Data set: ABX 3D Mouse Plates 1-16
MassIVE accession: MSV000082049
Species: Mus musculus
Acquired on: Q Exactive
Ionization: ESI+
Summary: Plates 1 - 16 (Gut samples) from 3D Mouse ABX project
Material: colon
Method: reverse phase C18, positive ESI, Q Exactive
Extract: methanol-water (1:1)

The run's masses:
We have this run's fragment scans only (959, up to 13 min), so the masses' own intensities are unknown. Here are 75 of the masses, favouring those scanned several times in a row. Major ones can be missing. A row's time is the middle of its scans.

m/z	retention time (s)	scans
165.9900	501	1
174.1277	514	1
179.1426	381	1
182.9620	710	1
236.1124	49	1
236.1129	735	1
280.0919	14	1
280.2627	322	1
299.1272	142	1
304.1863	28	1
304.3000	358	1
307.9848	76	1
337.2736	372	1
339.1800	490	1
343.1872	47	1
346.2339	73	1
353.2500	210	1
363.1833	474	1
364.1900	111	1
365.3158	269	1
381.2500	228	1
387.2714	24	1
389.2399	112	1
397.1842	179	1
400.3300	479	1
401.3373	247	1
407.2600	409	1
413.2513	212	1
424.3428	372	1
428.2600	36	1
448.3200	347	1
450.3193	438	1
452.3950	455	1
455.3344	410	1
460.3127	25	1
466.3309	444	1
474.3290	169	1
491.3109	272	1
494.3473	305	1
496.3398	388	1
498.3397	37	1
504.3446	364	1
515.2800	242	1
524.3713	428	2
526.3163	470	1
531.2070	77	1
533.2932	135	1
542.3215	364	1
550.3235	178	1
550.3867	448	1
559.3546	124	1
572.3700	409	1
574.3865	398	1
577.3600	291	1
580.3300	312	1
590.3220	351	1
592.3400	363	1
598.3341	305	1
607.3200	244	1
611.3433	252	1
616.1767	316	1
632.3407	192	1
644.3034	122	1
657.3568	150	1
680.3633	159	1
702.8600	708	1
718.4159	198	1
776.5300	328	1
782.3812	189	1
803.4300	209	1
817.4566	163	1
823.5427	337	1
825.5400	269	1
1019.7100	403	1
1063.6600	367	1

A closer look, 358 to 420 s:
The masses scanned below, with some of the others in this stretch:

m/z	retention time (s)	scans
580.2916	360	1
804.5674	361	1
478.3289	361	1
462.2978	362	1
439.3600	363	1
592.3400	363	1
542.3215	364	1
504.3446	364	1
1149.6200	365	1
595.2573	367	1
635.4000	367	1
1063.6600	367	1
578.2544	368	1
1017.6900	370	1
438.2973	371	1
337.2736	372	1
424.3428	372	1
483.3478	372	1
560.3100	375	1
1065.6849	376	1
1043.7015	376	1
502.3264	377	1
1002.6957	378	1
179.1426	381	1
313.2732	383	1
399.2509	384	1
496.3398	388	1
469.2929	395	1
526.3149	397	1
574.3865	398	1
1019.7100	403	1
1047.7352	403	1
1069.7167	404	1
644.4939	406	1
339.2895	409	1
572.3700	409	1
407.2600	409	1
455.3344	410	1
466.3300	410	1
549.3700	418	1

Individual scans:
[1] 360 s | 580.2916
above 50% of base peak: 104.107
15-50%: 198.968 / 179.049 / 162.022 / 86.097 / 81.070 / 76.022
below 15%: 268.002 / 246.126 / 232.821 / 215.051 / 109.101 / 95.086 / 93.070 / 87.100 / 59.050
Small ions: 109.101 C8H13+, 104.107 C5H14NO+, 95.086 C7H11+, 93.070 C7H9+, 86.097 C5H12N+, 81.070 C6H9+, 59.050 C3H7O+. Commonly read as 104.107 (choline), 86.097 (leucine or isoleucine immonium), though other structures fit. No formula scored well. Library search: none.

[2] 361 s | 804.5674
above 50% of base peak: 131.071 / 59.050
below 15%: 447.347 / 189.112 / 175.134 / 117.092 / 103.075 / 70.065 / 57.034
Tentative composition C39H82NO15+.
Possible structures for C39H78O15 [M+NH4]+ (probability):
  CC(O)COC(C)COC(C)COC(C)COC(C)COC(C)COC(C)COC(C)COC(C)COC(C)COC(C)COC(C)COC(C)C(=O)O (in silico) (11%)
  CC(O)COC(C)COC(C)COC(C)COC(C)COC(C)COC(C)COC(C)COC(C)COC(C)COC(C)COC(C)COCCC(=O)O (6%)
  other (83%)
Annotated peaks:
  59.050 C3H7O+
  103.075 C5H11O2+
  117.092 C6H13O2+
  131.071 C6H11O3+
  175.134 C9H19O3+

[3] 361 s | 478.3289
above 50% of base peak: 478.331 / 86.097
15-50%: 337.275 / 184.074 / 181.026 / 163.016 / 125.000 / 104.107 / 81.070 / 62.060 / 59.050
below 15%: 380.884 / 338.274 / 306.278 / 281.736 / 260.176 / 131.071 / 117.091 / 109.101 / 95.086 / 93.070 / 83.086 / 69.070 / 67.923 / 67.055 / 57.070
Tentatively the lipid LPC O-16:2 (C24H48NO6P, [M+H]+).
Annotated peaks:
  59.050 C3H7O+
  62.060 C2H8NO+
  67.055 C5H7+
  81.070 C6H9+
  83.086 C6H11+
  86.097 C5H12N+
  93.070 C7H9+
  95.086 C7H11+
  104.107 C5H14NO+
  109.101 C8H13+
  117.091 C6H13O2+
  125.000 C2H6O4P+
  131.071 C6H11O3+
  163.016 C5H8O4P+
  181.026 C5H10O5P+
  184.074 C5H15NO4P+
  306.278 C20H36NO+
  337.275 C21H37O3+
  478.331 C24H49NO6P+ precursor

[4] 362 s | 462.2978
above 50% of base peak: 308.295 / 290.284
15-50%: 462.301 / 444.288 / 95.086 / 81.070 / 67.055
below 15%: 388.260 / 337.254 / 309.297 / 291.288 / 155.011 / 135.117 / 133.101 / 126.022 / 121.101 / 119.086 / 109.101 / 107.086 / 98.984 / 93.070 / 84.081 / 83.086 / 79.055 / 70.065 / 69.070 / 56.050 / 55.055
Probably LPE O-18:3, C23H44NO6P, as [M+H]+.
Annotated peaks:
  55.055 C4H7+
  56.050 C3H6N+
  67.055 C5H7+
  69.070 C5H9+
  70.065 C4H8N+
  79.055 C6H7+
  81.070 C6H9+
  83.086 C6H11+
  84.081 C5H10N+
  93.070 C7H9+
  95.086 C7H11+
  98.984 H4O4P+
  107.086 C8H11+
  109.101 C8H13+
  119.086 C9H11+
  121.101 C9H13+
  133.101 C10H13+
  135.117 C10H15+
  155.011 C3H8O5P+
  290.284 C20H36N+
  308.295 C20H38NO+
  388.260 C20H39NO4P+ (C3H6O2 lost)
  444.288 C23H43NO5P+ (H2O lost)
  462.301 C23H45NO6P+ precursor

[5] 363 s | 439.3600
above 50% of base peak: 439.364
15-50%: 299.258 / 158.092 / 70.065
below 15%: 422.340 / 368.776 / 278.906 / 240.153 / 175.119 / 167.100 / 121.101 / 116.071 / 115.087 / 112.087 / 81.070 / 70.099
Small ions: 158.092 C6H12N3O2+, 121.101 C9H13+, 116.071 C5H10NO2+, 115.087 C5H11N2O+, 112.087 C5H10N3+, 81.070 C6H9+, 70.065 C4H8N+. Commonly read as 70.065 (proline immonium), though other structures fit. No formula scored well. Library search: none.

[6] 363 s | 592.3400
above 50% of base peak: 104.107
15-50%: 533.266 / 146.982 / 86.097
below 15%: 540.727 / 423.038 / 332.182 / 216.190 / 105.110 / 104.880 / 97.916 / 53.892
Tentatively the lipid LPC 22:5 (C30H52NO7P, [M+Na]+).
Annotated peaks:
  86.097 C5H12N+
  104.107 C5H14NO+
  146.982 C2H5NaO4P+
  533.266 C27H43NaO7P+ (C3H9N lost)

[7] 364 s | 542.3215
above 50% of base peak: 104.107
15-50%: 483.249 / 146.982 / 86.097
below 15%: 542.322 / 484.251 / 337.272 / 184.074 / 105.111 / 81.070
Likely formula C26H50NO7P ([M+Na]+, ion C26H50NNaO7P+). Class: Glycerophospholipids.
Annotated peaks:
  86.097 C5H12N+
  104.107 C5H14NO+
  146.982 C2H5NaO4P+
  337.272 C19H38NaO3+
  483.249 C23H41NaO7P+ (C3H9N lost)
  542.322 C26H50NNaO7P+ precursor

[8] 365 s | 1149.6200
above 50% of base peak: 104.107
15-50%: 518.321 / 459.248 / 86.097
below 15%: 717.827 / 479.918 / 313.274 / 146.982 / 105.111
Small ions: 104.107 C5H14NO+, 86.097 C5H12N+. Commonly read as 104.107 (choline), 86.097 (leucine or isoleucine immonium), though other structures fit. No formula scored well. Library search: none.

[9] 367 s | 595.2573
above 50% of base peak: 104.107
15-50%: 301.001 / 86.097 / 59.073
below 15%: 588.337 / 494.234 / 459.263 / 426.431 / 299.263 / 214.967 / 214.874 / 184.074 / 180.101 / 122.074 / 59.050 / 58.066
Small ions: 104.107 C5H14NO+, 86.097 C5H12N+, 59.050 C3H7O+, 58.066 C3H8N+. Commonly read as 104.107 (choline), though other structures fit. No formula scored well. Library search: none.

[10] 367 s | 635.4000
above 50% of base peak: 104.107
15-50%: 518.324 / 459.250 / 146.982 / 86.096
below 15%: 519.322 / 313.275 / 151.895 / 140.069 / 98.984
Small ions: 104.107 C5H14NO+, 86.096 C5H12N+. Commonly read as 104.107 (choline), 86.096 (leucine or isoleucine immonium), though other structures fit. No formula scored well. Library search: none.

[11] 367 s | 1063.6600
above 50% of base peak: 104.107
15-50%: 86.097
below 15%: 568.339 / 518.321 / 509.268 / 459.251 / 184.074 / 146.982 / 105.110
Tentative composition C52H100N2NaO14P2+. The selected precursor is its M+2 isotope peak.

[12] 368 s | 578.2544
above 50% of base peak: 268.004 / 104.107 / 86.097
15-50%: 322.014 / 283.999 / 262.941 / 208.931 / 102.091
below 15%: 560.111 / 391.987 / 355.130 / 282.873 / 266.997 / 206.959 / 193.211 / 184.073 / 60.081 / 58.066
Small ions: 104.107 C5H14NO+, 102.091 C5H12NO+, 86.097 C5H12N+, 58.066 C3H8N+. Commonly read as 104.107 (choline), though other structures fit. No formula scored well. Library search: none.

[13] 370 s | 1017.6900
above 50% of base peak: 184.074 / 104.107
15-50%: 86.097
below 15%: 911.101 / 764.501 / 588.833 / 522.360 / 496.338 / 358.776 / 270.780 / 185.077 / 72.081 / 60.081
Small ions: 104.107 C5H14NO+, 86.097 C5H12N+. Commonly read as 104.107 (choline), though other structures fit. No formula scored well. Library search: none.

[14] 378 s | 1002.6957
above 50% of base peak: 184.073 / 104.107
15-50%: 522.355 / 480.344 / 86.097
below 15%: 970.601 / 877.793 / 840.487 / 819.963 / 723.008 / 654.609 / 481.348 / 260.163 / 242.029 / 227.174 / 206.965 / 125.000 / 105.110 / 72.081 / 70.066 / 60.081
Small ions: 104.107 C5H14NO+, 86.097 C5H12N+, 60.081 C3H10N+. Commonly read as 104.107 (choline), though other structures fit. No formula scored well. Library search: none.

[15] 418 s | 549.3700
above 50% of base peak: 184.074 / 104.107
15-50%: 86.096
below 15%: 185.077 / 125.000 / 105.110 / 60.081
Small ions: 104.107 C5H14NO+, 86.096 C5H12N+. Commonly read as 104.107 (choline), though other structures fit. No formula scored well. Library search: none.

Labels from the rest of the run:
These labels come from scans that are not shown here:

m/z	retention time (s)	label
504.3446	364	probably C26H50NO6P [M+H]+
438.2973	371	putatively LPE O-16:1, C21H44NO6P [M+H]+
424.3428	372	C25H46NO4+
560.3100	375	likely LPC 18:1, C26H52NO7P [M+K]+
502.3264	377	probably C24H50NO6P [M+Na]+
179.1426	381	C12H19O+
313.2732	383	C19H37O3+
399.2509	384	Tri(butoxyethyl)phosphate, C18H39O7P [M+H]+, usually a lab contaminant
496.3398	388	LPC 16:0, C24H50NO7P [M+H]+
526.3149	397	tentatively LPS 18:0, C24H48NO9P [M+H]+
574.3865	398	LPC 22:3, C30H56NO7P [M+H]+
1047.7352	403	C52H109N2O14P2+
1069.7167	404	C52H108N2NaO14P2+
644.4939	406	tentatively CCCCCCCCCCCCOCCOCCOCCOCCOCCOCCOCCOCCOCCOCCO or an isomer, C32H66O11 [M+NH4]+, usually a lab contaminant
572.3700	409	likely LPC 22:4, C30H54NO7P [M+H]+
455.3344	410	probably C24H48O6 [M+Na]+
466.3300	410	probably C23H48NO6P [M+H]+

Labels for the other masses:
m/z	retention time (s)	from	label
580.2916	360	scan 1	unassigned
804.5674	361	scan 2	tentatively C39H82NO15+
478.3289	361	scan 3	tentatively LPC O-16:2, C24H48NO6P [M+H]+
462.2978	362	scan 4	likely LPE O-18:3, C23H44NO6P [M+H]+
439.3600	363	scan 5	unassigned
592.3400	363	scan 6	tentatively LPC 22:5, C30H52NO7P [M+Na]+
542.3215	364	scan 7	probably C26H50NO7P [M+Na]+
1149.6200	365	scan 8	unassigned
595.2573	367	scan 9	unassigned
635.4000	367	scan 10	unassigned
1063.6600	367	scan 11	perhaps an isotope peak of C52H100N2NaO14P2+
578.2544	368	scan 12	unassigned
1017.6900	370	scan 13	unassigned
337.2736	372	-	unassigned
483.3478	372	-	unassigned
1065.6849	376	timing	probably [2M+Na]+ of the molecule that gives 560.3100 (likely LPC 18:1)
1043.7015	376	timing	probably [2M+H]+ of the molecule that gives 560.3100 (likely LPC 18:1)
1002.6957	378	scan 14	unassigned
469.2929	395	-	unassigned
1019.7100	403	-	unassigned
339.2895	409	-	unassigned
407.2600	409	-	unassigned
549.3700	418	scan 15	unassigned

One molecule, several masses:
- At 375 s, 3 masses probably come from one molecule, likely LPC 18:1 (C26H52NO7P): 560.3100 [M+K]+, 1043.7015 [2M+H]+ and 1065.6849 [2M+Na]+.